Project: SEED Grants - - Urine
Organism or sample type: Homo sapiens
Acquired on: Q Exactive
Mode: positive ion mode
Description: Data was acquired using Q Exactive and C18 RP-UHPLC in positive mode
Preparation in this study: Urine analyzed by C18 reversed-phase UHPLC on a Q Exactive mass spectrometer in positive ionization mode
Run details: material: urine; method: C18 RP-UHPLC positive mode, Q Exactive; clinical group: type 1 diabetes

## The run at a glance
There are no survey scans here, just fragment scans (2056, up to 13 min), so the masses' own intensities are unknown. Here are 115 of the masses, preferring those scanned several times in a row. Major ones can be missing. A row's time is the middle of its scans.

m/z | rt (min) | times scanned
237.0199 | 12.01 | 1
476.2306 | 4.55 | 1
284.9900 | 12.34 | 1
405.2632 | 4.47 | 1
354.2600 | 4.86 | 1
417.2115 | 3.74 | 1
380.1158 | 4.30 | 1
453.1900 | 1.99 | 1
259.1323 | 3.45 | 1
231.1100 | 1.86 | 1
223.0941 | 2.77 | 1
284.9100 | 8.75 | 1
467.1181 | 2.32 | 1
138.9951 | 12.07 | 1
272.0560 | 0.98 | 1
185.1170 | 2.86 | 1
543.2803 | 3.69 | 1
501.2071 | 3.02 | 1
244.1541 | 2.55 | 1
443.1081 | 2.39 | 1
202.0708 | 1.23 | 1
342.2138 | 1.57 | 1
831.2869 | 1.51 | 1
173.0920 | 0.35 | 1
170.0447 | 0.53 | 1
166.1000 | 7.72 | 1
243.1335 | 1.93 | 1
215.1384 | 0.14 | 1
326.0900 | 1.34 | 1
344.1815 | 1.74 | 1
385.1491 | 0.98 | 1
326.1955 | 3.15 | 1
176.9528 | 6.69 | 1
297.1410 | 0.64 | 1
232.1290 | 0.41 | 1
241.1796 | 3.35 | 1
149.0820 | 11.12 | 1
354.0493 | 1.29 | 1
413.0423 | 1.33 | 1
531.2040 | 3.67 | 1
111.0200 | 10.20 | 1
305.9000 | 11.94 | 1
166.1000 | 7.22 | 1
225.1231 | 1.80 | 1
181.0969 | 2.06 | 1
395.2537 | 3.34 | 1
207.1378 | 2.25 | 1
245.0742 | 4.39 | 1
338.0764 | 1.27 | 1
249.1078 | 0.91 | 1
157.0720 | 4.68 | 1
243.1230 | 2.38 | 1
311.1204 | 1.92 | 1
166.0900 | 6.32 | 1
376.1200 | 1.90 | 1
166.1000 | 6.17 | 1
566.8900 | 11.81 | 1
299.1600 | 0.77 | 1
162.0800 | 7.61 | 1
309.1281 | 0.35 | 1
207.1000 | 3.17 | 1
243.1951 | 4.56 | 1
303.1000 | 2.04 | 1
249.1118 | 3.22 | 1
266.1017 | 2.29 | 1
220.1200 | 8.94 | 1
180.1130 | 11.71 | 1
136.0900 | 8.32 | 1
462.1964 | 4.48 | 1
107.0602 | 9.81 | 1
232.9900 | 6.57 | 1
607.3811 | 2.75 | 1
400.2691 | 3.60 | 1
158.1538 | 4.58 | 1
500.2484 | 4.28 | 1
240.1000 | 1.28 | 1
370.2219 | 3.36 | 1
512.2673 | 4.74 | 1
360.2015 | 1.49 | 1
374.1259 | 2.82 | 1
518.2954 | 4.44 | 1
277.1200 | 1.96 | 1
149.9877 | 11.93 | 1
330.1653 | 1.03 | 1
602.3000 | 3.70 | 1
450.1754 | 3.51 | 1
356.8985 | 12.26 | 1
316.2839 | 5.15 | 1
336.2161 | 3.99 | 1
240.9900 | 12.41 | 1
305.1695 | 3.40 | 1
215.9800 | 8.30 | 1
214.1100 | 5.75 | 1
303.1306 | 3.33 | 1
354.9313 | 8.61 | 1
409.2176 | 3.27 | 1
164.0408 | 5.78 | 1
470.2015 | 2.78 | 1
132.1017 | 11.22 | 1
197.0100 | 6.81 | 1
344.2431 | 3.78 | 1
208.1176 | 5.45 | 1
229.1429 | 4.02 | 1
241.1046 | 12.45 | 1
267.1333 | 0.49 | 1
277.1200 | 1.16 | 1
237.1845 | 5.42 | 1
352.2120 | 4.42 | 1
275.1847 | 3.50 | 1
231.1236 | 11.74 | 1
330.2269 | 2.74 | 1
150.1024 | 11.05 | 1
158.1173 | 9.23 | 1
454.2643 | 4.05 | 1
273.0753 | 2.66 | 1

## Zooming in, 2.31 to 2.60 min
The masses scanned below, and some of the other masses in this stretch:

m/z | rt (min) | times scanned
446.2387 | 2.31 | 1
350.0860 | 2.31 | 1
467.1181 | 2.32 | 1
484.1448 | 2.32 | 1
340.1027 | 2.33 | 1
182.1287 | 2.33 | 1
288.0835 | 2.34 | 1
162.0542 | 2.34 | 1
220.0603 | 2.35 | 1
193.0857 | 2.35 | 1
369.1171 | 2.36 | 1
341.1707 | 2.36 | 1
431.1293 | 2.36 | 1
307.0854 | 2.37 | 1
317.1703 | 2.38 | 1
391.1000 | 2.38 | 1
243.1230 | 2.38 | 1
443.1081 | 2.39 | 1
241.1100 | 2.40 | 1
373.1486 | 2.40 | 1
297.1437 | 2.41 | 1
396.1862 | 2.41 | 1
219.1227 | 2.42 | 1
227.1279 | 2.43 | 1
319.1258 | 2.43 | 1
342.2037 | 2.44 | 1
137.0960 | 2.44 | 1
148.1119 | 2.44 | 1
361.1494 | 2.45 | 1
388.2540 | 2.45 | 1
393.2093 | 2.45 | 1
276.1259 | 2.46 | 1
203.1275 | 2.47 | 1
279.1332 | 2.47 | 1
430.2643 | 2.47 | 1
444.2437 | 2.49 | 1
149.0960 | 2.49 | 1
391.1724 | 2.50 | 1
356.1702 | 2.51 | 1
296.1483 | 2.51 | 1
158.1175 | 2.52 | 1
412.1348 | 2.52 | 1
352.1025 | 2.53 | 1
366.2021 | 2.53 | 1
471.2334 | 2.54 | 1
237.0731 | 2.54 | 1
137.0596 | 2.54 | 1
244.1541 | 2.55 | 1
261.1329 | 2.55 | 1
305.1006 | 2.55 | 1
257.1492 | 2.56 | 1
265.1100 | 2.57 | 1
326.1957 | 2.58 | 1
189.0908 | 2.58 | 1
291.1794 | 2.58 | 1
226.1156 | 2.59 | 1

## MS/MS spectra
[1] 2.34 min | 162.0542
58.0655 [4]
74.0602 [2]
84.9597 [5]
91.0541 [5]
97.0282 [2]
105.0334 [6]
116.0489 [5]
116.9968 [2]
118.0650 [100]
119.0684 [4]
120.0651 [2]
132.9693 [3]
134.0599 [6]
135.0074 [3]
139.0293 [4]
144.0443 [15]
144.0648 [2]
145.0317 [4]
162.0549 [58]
Composition C9H8NO2+; not identified further. Confidence 1.00.
Fragment ions:
- 91.0541 C7H7+ (C2HNO2 lost)
- 105.0334 C7H5O+ (C2H3NO lost)
- 116.0489 C8H6N+ (CH2O2 lost)
- 118.0650 C8H8N+ (CO2 lost)
- 134.0599 C8H8NO+ (CO lost)
- 144.0443 C9H6NO+ (H2O lost)
- 162.0549 C9H8NO2+ precursor

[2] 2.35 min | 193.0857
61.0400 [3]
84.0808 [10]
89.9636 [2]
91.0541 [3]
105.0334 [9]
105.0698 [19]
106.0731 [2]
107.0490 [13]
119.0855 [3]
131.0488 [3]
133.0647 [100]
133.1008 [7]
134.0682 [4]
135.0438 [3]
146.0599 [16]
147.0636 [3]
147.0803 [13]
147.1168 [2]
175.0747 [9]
Composition C11H13O3+; not identified further. Confidence 1.00.
Fragment ions:
- 105.0334 C7H5O+ (C4H8O2 lost)
- 105.0698 C8H9+ (C3H4O3 lost)
- 107.0490 C7H7O+ (C4H6O2 lost)
- 133.0647 C9H9O+ (C2H4O2 lost)
- 147.0803 C10H11O+ (CH2O2 lost)
- 175.0747 C11H11O2+ (H2O lost)

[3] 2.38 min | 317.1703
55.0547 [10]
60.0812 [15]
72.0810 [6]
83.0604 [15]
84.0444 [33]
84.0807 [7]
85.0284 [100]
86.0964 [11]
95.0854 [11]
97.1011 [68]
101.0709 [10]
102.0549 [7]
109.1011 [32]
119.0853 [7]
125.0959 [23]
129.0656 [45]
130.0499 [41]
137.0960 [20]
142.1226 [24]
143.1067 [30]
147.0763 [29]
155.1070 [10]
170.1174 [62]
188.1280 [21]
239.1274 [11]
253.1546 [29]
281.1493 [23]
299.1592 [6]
Ion C14H25N2O6+, likely [M+H]+ of C14H24N2O6; structure open. Confidence 1.00. Likely class: Carboxylic acids and derivatives.
Fragment ions:
- 55.0547 C4H7+
- 60.0812 C3H10N+
- 72.0810 C4H10N+
- 83.0604 C4H7N2+
- 84.0444 C4H6NO+
- 84.0807 C5H10N+
- 85.0284 C4H5O2+
- 86.0964 C5H12N+
- 95.0854 C7H11+
- 97.1011 C7H13+
- 101.0709 C4H9N2O+
- 102.0549 C4H8NO2+
- 109.1011 C8H13+
- 119.0853 C9H11+
- 125.0959 C8H13O+
- 129.0656 C5H9N2O2+
- 130.0499 C5H8NO3+
- 137.0960 C9H13O+
- 142.1226 C8H16NO+
- 143.1067 C8H15O2+
- 147.0763 C5H11N2O3+
- 155.1070 C9H15O2+
- 170.1174 C9H16NO2+
- 188.1280 C9H18NO3+
- 239.1274 C13H19O4+ (CH6N2O2 lost)
- 253.1546 C13H21N2O3+ (CH2O2 + H2O lost)
- 281.1493 C14H21N2O4+ (2 H2O lost)
- 299.1592 C14H23N2O5+ (H2O lost)

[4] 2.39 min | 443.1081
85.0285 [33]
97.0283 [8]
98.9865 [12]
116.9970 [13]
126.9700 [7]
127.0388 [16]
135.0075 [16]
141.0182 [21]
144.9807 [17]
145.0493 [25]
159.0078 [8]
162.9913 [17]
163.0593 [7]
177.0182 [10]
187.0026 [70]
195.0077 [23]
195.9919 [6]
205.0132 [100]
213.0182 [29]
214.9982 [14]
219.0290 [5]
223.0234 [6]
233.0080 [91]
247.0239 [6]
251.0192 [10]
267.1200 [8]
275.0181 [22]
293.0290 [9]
By mass alone: 141.0182 C6H5O4+, 127.0388 C6H7O3+, 97.0283 C5H5O2+, 85.0285 C4H5O2+. Formula candidates: C13H25N4O9P2+, score 0.09.

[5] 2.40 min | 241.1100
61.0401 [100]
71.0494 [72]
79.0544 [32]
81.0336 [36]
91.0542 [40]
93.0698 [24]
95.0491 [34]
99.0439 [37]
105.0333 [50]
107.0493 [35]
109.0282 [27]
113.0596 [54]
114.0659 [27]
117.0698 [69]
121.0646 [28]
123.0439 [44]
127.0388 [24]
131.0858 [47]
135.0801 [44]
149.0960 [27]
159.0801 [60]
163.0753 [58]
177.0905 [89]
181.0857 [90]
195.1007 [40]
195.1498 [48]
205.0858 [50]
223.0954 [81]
By mass alone: 149.0960 C10H13O+, 135.0801 C9H11O+, 131.0858 C10H11+, 121.0646 C8H9O+, 117.0698 C9H9+, 107.0493 C7H7O+, 95.0491 C6H7O+, 93.0698 C7H9+, 91.0542 C7H7+, 81.0336 C5H5O+, 79.0544 C6H7+, 71.0494 C4H7O+. Often a marker: 91.0542 (benzyl or tropylium); isomers are possible.

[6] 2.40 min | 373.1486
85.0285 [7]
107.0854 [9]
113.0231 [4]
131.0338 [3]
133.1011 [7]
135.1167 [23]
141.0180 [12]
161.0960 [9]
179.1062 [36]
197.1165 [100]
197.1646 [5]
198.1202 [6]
Ion C17H25O9+, likely [M+H]+ of C17H24O9; structure open. Confidence 0.99.
Fragment ions:
- 85.0285 C4H5O2+
- 107.0854 C8H11+
- 133.1011 C10H13+
- 135.1167 C10H15+
- 141.0180 C6H5O4+
- 161.0960 C11H13O+
- 179.1062 C11H15O2+
- 197.1165 C11H17O3+
Candidates for C17H24O9 [M+H]+, with the chance of each:
- CC1(C)CC(OC2OC(C(=O)O)C(O)C(O)C2O)CC2(C)OC(=O)C=C12 (in silico), p=0.18
- not listed, p=0.82

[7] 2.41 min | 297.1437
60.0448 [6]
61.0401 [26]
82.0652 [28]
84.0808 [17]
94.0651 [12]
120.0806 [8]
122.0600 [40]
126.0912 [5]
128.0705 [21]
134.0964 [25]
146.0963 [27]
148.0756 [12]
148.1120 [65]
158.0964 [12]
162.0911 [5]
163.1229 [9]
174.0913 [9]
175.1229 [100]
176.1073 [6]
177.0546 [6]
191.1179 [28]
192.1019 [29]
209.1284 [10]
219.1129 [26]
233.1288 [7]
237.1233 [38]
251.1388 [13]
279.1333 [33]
Ion C14H21N2O5+, likely [M+H]+ of C14H20N2O5; structure open. Confidence 0.77.
Fragment ions:
- 60.0448 C2H6NO+
- 82.0652 C5H8N+
- 84.0808 C5H10N+
- 94.0651 C6H8N+
- 120.0806 C8H10N+
- 122.0600 C7H8NO+
- 126.0912 C7H12NO+
- 128.0705 C6H10NO2+
- 134.0964 C9H12N+
- 146.0963 C10H12N+
- 148.0756 C9H10NO+
- 148.1120 C10H14N+
- 158.0964 C11H12N+
- 162.0911 C10H12NO+
- 163.1229 C10H15N2+
- 174.0913 C11H12NO+
- 175.1229 C11H15N2+
- 176.1073 C11H14NO+
- 177.0546 C10H9O3+
- 191.1179 C11H15N2O+
- 192.1019 C11H14NO2+
- 209.1284 C11H17N2O2+ (C3H4O3 lost)
- 219.1129 C12H15N2O2+ (C2H6O3 lost)
- 233.1288 C13H17N2O2+ (CH2O2 + H2O lost)
- 237.1233 C12H17N2O3+ (C2H4O2 lost)
- 251.1388 C13H19N2O3+ (CH2O2 lost)
- 279.1333 C14H19N2O4+ (H2O lost)
Candidates for C14H20N2O5 [M+H]+, with the chance of each:
- CC(=O)NC(CCCCn1c(C=O)ccc1CO)C(=O)O (in silico), p=0.07
- CC(=O)OCc1ccc(C=O)n1CCCCC(N)C(=O)O (in silico), p=0.03
- not listed, p=0.90

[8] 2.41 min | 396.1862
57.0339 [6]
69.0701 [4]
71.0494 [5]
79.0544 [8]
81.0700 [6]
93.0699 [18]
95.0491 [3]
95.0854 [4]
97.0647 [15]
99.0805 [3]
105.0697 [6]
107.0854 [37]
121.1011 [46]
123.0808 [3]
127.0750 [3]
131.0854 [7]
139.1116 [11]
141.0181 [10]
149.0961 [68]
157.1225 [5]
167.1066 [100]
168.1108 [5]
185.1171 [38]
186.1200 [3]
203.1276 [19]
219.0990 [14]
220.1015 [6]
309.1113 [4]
Ion C16H30NO10+, likely [M+NH4]+ of C16H26O10; structure open. Confidence 0.99.
Fragment ions:
- 57.0339 C3H5O+
- 69.0701 C5H9+
- 71.0494 C4H7O+
- 79.0544 C6H7+
- 81.0700 C6H9+
- 93.0699 C7H9+
- 97.0647 C6H9O+
- 105.0697 C8H9+
- 107.0854 C8H11+
- 121.1011 C9H13+
- 131.0854 C10H11+
- 139.1116 C9H15O+
- 141.0181 C6H5O4+
- 149.0961 C10H13O+
- 157.1225 C9H17O2+
- 167.1066 C10H15O2+
- 185.1171 C10H17O3+
- 203.1276 C10H19O4+

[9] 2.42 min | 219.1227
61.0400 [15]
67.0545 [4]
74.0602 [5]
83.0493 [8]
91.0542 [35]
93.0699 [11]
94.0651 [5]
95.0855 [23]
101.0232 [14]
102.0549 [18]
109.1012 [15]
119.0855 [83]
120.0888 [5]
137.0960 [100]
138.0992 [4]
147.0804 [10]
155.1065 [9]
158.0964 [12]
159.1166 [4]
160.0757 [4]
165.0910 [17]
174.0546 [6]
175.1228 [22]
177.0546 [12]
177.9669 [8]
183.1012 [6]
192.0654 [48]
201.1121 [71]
Ion C10H19O5+, likely [M+H]+ of C10H18O5; structure open. Confidence 0.99. Likely class: Hydroxy acids and derivatives.
Fragment ions:
- 67.0545 C5H7+
- 83.0493 C5H7O+
- 91.0542 C7H7+
- 93.0699 C7H9+
- 95.0855 C7H11+
- 101.0232 C4H5O3+
- 109.1012 C8H13+
- 119.0855 C9H11+
- 137.0960 C9H13O+
- 147.0804 C10H11O+
- 155.1065 C9H15O2+ (CH2O2 + H2O lost)
- 165.0910 C10H13O2+ (3 H2O lost)
- 183.1012 C10H15O3+ (2 H2O lost)
- 201.1121 C10H17O4+ (H2O lost)

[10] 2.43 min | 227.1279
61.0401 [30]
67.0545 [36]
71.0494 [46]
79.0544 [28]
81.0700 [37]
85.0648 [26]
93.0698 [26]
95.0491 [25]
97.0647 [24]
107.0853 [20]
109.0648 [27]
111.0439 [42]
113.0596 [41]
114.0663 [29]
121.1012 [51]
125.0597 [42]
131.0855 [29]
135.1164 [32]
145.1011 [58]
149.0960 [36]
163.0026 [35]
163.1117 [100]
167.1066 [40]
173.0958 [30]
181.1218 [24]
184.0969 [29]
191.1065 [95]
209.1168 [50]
The ion is best explained as C12H19O4+.
Fragment ions:
- 67.0545 C5H7+
- 71.0494 C4H7O+
- 79.0544 C6H7+
- 81.0700 C6H9+
- 85.0648 C5H9O+
- 93.0698 C7H9+
- 95.0491 C6H7O+
- 97.0647 C6H9O+
- 107.0853 C8H11+
- 109.0648 C7H9O+
- 111.0439 C6H7O2+
- 113.0596 C6H9O2+
- 121.1012 C9H13+
- 125.0597 C7H9O2+
- 131.0855 C10H11+
- 135.1164 C10H15+ (C2H4O4 lost)
- 145.1011 C11H13+
- 149.0960 C10H13O+ (C2H6O3 lost)
- 163.1117 C11H15O+ (CH2O2 + H2O lost)
- 167.1066 C10H15O2+ (C2H4O2 lost)
- 173.0958 C12H13O+ (3 H2O lost)
- 181.1218 C11H17O2+ (CH2O2 lost)
- 191.1065 C12H15O2+ (2 H2O lost)
- 209.1168 C12H17O3+ (H2O lost)

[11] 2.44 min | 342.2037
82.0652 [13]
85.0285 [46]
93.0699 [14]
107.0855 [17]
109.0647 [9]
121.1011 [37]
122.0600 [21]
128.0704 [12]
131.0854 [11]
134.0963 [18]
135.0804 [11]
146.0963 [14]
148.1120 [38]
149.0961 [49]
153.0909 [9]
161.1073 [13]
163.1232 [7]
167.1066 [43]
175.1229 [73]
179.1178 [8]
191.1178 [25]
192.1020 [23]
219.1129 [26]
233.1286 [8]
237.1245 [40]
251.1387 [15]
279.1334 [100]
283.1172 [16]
By mass alone: 163.1232 C10H15N2+, 161.1073 C10H13N2+, 149.0961 C10H13O+, 148.1120 C10H14N+, 146.0963 C10H12N+, 135.0804 C9H11O+, 134.0963 C9H12N+, 131.0854 C10H11+, 128.0704 C6H10NO2+, 122.0600 C7H8NO+, 121.1011 C9H13+, 109.0647 C7H9O+, 107.0855 C8H11+, 93.0699 C7H9+, 85.0285 C4H5O2+, 82.0652 C5H8N+.

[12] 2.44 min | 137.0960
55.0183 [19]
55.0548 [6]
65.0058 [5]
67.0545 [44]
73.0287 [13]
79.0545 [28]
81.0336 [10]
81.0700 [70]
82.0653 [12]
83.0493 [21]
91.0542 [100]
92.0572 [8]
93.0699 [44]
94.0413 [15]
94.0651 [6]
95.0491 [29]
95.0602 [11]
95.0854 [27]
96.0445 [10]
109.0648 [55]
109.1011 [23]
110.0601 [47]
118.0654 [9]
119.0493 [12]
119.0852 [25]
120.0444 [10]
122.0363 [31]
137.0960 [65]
Composition C9H13O+; not identified further. Confidence 1.00.
Fragment ions:
- 55.0183 C3H3O+ (C6H10 lost)
- 55.0548 C4H7+ (C5H6O lost)
- 67.0545 C5H7+ (C4H6O lost)
- 79.0545 C6H7+ (C3H6O lost)
- 81.0336 C5H5O+ (C4H8 lost)
- 81.0700 C6H9+ (C3H4O lost)
- 83.0493 C5H7O+ (C4H6 lost)
- 91.0542 C7H7+ (C2H6O lost)
- 93.0699 C7H9+ (C2H4O lost)
- 94.0413 C6H6O+•
- 95.0491 C6H7O+ (C3H6 lost)
- 95.0854 C7H11+ (C2H2O lost)
- 109.0648 C7H9O+ (C2H4 lost)
- 109.1011 C8H13+ (CO lost)
- 119.0852 C9H11+ (H2O lost)
- 137.0960 C9H13O+ precursor

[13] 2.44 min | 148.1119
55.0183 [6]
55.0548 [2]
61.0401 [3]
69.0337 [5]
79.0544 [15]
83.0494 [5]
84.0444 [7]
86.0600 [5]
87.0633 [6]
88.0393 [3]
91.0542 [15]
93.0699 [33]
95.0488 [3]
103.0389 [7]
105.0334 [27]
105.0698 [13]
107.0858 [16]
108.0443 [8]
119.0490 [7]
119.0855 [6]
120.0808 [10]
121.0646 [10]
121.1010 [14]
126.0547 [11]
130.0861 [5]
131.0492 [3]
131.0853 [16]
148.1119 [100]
Composition C10H14N+; not identified further. Confidence 0.94.
Fragment ions:
- 55.0548 C4H7+ (C6H7N lost)
- 79.0544 C6H7+ (C4H7N lost)
- 91.0542 C7H7+ (C3H7N lost)
- 93.0699 C7H9+ (C3H5N lost)
- 105.0698 C8H9+ (C2H5N lost)
- 107.0858 C8H11+ (C2H3N lost)
- 119.0855 C9H11+ (CH3N lost)
- 120.0808 C8H10N+ (C2H4 lost)
- 121.1010 C9H13+ (HCN lost)
- 131.0853 C10H11+ (NH3 lost)
- 148.1119 C10H14N+ precursor

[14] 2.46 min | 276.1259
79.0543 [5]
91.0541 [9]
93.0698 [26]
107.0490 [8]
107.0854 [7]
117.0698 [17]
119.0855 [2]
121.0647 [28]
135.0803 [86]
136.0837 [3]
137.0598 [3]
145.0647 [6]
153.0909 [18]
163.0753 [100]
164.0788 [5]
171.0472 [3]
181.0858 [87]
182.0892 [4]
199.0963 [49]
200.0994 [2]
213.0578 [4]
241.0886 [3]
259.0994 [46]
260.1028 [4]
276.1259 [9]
Ion C12H22NO4S+, likely [M+NH4]+ of C12H18O4S; structure open. Confidence 0.93.
Fragment ions:
- 79.0543 C6H7+
- 91.0541 C7H7+
- 93.0698 C7H9+
- 107.0490 C7H7O+
- 107.0854 C8H11+
- 117.0698 C9H9+
- 121.0647 C8H9O+
- 135.0803 C9H11O+
- 145.0647 C10H9O+
- 153.0909 C9H13O2+
- 163.0753 C10H11O2+
- 181.0858 C10H13O3+
- 199.0963 C10H15O4+ (C2H7NS lost)
- 213.0578 C10H13O3S+
- 259.0994 C12H19O4S+ (NH3 lost)
- 276.1259 C12H22NO4S+ precursor

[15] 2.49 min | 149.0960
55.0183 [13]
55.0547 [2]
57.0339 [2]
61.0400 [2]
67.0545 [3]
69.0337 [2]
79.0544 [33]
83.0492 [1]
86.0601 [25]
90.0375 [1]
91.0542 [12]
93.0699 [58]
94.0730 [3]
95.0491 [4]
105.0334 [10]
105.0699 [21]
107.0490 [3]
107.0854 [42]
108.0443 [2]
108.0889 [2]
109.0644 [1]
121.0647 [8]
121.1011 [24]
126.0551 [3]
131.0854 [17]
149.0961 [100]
Composition C10H13O+; not identified further. Confidence 1.00.
Fragment ions:
- 55.0183 C3H3O+ (C7H10 lost)
- 67.0545 C5H7+ (C5H6O lost)
- 79.0544 C6H7+ (C4H6O lost)
- 91.0542 C7H7+ (C3H6O lost)
- 93.0699 C7H9+ (C3H4O lost)
- 95.0491 C6H7O+ (C4H6 lost)
- 105.0334 C7H5O+ (C3H8 lost)
- 105.0699 C8H9+ (C2H4O lost)
- 107.0490 C7H7O+ (C3H6 lost)
- 107.0854 C8H11+ (C2H2O lost)
- 121.0647 C8H9O+ (C2H4 lost)
- 121.1011 C9H13+ (CO lost)
- 131.0854 C10H11+ (H2O lost)
- 149.0961 C10H13O+ precursor

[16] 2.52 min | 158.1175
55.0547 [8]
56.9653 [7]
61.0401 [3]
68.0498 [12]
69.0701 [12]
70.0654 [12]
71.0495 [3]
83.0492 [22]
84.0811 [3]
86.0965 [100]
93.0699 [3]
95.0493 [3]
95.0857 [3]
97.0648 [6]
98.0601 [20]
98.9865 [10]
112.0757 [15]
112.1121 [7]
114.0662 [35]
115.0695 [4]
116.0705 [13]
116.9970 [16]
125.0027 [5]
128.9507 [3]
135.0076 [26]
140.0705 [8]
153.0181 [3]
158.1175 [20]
Composition C8H16NO2+; not identified further. Confidence 0.99.
Fragment ions:
- 55.0547 C4H7+
- 68.0498 C4H6N+ (C4H10O2 lost)
- 69.0701 C5H9+ (C3H7NO2 lost)
- 70.0654 C4H8N+ (C4H8O2 lost)
- 83.0492 C5H7O+ (C3H9NO lost)
- 86.0965 C5H12N+ (C3H4O2 lost)
- 97.0648 C6H9O+ (C2H7NO lost)
- 98.0601 C5H8NO+ (C3H8O lost)
- 112.0757 C6H10NO+ (C2H6O lost)
- 112.1121 C7H14N+ (CH2O2 lost)
- 116.0705 C5H10NO2+ (C3H6 lost)
- 158.1175 C8H16NO2+ precursor

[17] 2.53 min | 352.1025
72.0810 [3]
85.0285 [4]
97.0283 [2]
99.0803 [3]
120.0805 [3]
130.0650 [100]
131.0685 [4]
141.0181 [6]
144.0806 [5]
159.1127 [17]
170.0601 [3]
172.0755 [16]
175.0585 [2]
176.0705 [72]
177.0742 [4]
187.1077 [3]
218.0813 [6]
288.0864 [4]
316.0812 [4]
Ion C16H18NO8+, likely [M+H]+ of C16H17NO8; structure open. Confidence 1.00.
Fragment ions:
- 130.0650 C9H8N+
- 141.0181 C6H5O4+
- 144.0806 C10H10N+
- 172.0755 C11H10NO+
- 176.0705 C10H10NO2+
- 218.0813 C12H12NO3+
Candidates for C16H17NO8 [M+H]+, with the chance of each:
- O=C(O)Cc1cn(C2OC(C(=O)O)C(O)C(O)C2O)c2ccccc12 (in silico), p=0.19
- Indolylacetylglucuronide, O=C(Cc1c[nH]c2ccccc12)OC1OC(C(=O)O)C(O)C(O)C1O, p=0.04
- not listed, p=0.77

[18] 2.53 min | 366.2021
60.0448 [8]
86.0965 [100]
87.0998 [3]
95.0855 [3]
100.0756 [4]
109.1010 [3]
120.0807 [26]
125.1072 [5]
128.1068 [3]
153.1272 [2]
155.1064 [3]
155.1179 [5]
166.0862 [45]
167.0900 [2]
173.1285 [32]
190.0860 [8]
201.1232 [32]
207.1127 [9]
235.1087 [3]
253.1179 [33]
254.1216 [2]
Ion C18H28N3O5+, likely [M+H]+ of C18H27N3O5; structure open. Confidence 0.96. Likely class: Polypeptides.
Fragment ions:
- 60.0448 C2H6NO+
- 86.0965 C5H12N+
- 100.0756 C5H10NO+
- 120.0807 C8H10N+
- 125.1072 C7H13N2+
- 155.1179 C8H15N2O+
- 166.0862 C9H12NO2+
- 173.1285 C8H17N2O2+
- 190.0860 C11H12NO2+
- 201.1232 C9H17N2O3+
- 207.1127 C11H15N2O2+
- 253.1179 C12H17N2O4+
Candidates for C18H27N3O5 [M+H]+, with the chance of each:
- Ile-Ser-Phe, CCC(C)C(N)C(=O)NC(CO)C(=O)NC(Cc1ccccc1)C(=O)O, p=0.50
- Leu-Ser-Phe, CC(C)CC(N)C(=O)NC(CO)C(=O)NC(Cc1ccccc1)C(=O)O, p=0.12
- not listed, p=0.38

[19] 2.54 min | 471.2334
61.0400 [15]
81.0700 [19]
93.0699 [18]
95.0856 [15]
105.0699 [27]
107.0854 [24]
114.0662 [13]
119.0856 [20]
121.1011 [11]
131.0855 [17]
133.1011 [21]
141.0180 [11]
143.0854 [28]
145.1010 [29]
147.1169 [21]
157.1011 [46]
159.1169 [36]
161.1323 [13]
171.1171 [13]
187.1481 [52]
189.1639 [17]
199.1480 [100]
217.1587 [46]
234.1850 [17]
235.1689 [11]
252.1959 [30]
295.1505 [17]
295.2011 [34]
Precursor loses C6H8O6 to 295.2011. Formula candidates: C22H35N2O9+, score 0.63. Assuming C22H35N2O9+: assigned product ions: 295.2011 C16H27N2O3+, 295.1505 C11H23N2O7+, 252.1959 C15H26NO2+, 235.1689 C15H23O2+, 234.1850 C15H24NO+, 217.1587 C15H21O+, 199.1480 C15H19+, 189.1639 C14H21+, 187.1481 C14H19+, 171.1171 C13H15+, 161.1323 C12H17+, 159.1169 C12H15+, 157.1011 C12H13+, 147.1169 C11H15+, 145.1010 C11H13+, 143.0854 C11H11+, 141.0180 C6H5O4+, 133.1011 C10H13+, 131.0855 C10H11+, 121.1011 C9H13+, 119.0856 C9H11+, 107.0854 C8H11+, 105.0699 C8H9+, 95.0856 C7H11+, 93.0699 C7H9+, 81.0700 C6H9+.

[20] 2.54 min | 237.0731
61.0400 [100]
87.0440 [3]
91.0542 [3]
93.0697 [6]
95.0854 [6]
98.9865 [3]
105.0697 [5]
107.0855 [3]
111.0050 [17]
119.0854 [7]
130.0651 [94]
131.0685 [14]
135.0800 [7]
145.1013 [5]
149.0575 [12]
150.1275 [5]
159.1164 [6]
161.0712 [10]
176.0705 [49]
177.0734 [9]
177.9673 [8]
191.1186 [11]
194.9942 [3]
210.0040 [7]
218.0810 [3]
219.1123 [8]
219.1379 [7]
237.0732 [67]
Best ion formula, uncertain: C10H14NaO5+. Much of the strong signal is not assigned to this ion.

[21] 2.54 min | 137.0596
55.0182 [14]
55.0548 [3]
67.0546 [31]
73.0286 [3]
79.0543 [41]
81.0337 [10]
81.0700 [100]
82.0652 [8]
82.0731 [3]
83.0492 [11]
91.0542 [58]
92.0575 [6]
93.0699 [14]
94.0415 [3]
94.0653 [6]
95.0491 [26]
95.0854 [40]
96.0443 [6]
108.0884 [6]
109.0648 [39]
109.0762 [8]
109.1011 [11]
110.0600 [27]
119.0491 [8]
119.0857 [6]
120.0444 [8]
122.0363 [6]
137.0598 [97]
Composition C8H9O2+; not identified further. May be an in-source fragment. Confidence 0.98.
Fragment ions:
- 55.0182 C3H3O+ (C5H6O lost)
- 67.0546 C5H7+ (C3H2O2 lost)
- 79.0543 C6H7+ (C2H2O2 lost)
- 81.0337 C5H5O+ (C3H4O lost)
- 81.0700 C6H9+ (C2O2 lost)
- 83.0492 C5H7O+ (C3H2O lost)
- 91.0542 C7H7+ (CH2O2 lost)
- 93.0699 C7H9+ (CO2 lost)
- 95.0491 C6H7O+ (C2H2O lost)
- 109.0648 C7H9O+ (CO lost)
- 119.0491 C8H7O+ (H2O lost)
- 137.0598 C8H9O2+ precursor

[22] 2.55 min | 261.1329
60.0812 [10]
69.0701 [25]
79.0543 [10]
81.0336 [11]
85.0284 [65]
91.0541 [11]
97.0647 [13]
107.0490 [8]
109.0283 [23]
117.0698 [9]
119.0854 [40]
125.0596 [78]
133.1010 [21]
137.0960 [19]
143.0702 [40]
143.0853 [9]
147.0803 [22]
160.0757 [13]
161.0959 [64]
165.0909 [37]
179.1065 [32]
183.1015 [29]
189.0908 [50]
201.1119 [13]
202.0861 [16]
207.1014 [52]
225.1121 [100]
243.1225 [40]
Ion C12H21O6+, likely [M+H]+ of C12H20O6; structure open. Confidence 0.98.
Fragment ions:
- 69.0701 C5H9+
- 79.0543 C6H7+
- 81.0336 C5H5O+
- 85.0284 C4H5O2+
- 91.0541 C7H7+
- 97.0647 C6H9O+
- 107.0490 C7H7O+
- 109.0283 C6H5O2+
- 117.0698 C9H9+
- 119.0854 C9H11+
- 125.0596 C7H9O2+
- 133.1010 C10H13+
- 137.0960 C9H13O+
- 143.0702 C7H11O3+
- 143.0853 C11H11+
- 147.0803 C10H11O+
- 161.0959 C11H13O+
- 165.0909 C10H13O2+
- 179.1065 C11H15O2+
- 183.1015 C10H15O3+ (C2H6O3 lost)
- 189.0908 C12H13O2+
- 201.1119 C10H17O4+ (C2H4O2 lost)
- 207.1014 C12H15O3+ (3 H2O lost)
- 225.1121 C12H17O4+ (2 H2O lost)
- 243.1225 C12H19O5+ (H2O lost)

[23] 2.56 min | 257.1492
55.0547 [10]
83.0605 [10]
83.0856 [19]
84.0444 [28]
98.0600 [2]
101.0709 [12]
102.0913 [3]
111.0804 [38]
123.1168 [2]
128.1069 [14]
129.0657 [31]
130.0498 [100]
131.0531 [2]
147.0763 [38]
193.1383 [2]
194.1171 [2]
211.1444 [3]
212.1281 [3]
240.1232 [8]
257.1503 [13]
Ion C12H21N2O4+, likely [M+H]+ of C12H20N2O4; structure open. Confidence 0.74. Likely class: Carboxylic acids and derivatives.
Fragment ions:
- 55.0547 C4H7+
- 83.0605 C4H7N2+
- 83.0856 C6H11+
- 84.0444 C4H6NO+
- 101.0709 C4H9N2O+
- 111.0804 C7H11O+
- 128.1069 C7H14NO+
- 129.0657 C5H9N2O2+
- 130.0498 C5H8NO3+
- 147.0763 C5H11N2O3+
- 240.1232 C12H18NO4+ (NH3 lost)
- 257.1503 C12H21N2O4+ precursor
Candidates for C12H20N2O4 [M+H]+, with the chance of each:
- N(2)-[(2E)-3-methylhex-2-enoyl]-glutamine, CCCC(C)=CC(=O)NC(CCC(N)=O)C(=O)O, p=0.17
- 5-amino-2-(hept-2-enoylamino)-5-oxopentanoic acid, CCCCC=CC(=O)NC(CCC(N)=O)C(=O)O (in silico), p=0.06
- not listed, p=0.77

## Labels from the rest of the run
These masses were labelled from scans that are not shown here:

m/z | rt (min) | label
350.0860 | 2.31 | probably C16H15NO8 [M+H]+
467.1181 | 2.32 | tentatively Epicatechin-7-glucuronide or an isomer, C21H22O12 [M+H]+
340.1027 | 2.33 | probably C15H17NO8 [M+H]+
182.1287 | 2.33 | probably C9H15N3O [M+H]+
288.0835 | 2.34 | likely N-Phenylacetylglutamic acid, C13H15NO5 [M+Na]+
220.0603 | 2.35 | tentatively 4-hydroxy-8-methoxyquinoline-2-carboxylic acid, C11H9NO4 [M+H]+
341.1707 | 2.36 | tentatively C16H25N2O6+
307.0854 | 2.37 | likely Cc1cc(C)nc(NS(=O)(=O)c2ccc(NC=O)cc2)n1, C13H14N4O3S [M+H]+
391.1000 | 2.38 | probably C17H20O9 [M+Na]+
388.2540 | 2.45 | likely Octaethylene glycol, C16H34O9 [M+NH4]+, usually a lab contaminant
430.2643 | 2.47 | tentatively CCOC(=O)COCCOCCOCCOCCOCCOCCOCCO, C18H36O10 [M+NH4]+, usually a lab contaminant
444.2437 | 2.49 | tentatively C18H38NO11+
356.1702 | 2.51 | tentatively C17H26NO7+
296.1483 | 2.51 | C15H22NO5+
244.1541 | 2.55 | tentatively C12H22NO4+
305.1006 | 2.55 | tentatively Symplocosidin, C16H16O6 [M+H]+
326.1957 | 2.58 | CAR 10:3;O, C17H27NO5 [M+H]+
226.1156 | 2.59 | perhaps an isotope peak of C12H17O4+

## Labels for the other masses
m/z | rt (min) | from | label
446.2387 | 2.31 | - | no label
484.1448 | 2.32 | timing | probably [M+NH4]+ of the molecule that gives 467.1181 (tentatively Epicatechin-7-glucuronide or an isomer)
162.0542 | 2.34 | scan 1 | C9H8NO2+
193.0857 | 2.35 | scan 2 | C11H13O3+
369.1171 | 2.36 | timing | probably [M+H]+ of the molecule that gives 391.1000 (C17H20O9)
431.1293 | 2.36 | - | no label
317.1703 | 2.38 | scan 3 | probably C14H24N2O6 [M+H]+
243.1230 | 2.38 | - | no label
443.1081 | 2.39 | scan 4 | no label
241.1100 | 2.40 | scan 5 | no label
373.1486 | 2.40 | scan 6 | probably C17H24O9 [M+H]+
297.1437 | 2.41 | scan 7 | probably C14H20N2O5 [M+H]+
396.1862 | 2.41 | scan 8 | probably C16H26O10 [M+NH4]+
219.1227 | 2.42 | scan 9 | probably C10H18O5 [M+H]+
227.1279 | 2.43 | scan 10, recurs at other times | C12H19O4+ (perhaps background, or a peak's tail)
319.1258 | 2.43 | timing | probably [M+Na]+ of the molecule that gives 297.1437 (C14H20N2O5)
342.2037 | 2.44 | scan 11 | no label
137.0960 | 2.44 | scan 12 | C9H13O+
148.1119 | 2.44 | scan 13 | C10H14N+
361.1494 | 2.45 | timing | probably [M+H-H2O]+ of the molecule that gives 396.1862 (C16H26O10)
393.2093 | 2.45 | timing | probably [M+Na]+ of the molecule that gives 388.2540 (likely Octaethylene glycol), usually a lab contaminant
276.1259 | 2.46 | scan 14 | probably C12H18O4S [M+NH4]+
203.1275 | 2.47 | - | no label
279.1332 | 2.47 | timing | probably [M+H-H2O]+ of the molecule that gives 297.1437 (C14H20N2O5)
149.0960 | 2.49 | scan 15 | C10H13O+
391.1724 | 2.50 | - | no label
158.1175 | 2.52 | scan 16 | C8H16NO2+
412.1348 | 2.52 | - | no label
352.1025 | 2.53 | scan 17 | probably C16H17NO8 [M+H]+
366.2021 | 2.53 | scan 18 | probably C18H27N3O5 [M+H]+
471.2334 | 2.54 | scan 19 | no label
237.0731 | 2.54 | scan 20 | tentatively C10H14NaO5+ (the spectrum may be mixed)
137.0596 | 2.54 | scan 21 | C8H9O2+
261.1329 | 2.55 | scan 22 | probably C12H20O6 [M+H]+
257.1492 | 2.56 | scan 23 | probably C12H20N2O4 [M+H]+
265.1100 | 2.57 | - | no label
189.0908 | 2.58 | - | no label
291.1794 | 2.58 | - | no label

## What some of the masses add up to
- At 2.32 min, 2 masses probably come from one molecule, tentatively Epicatechin-7-glucuronide or an isomer (C21H22O12): 467.1181 [M+H]+ and 484.1448 [M+NH4]+.
- At 2.38 min, 2 masses probably come from one molecule, C17H20O9: 391.1000 [M+Na]+ and 369.1171 [M+H]+.
- At 2.41 min, 3 masses probably come from one molecule, C14H20N2O5: 297.1437 [M+H]+, 319.1258 [M+Na]+ and 279.1332 [M+H-H2O]+.
- At 2.41 min, 2 masses probably come from one molecule, C16H26O10: 396.1862 [M+NH4]+ and 361.1494 [M+H-H2O]+.
- At 2.45 min, 2 masses probably come from one molecule, likely Octaethylene glycol (C16H34O9), usually a lab contaminant: 388.2540 [M+NH4]+ and 393.2093 [M+Na]+.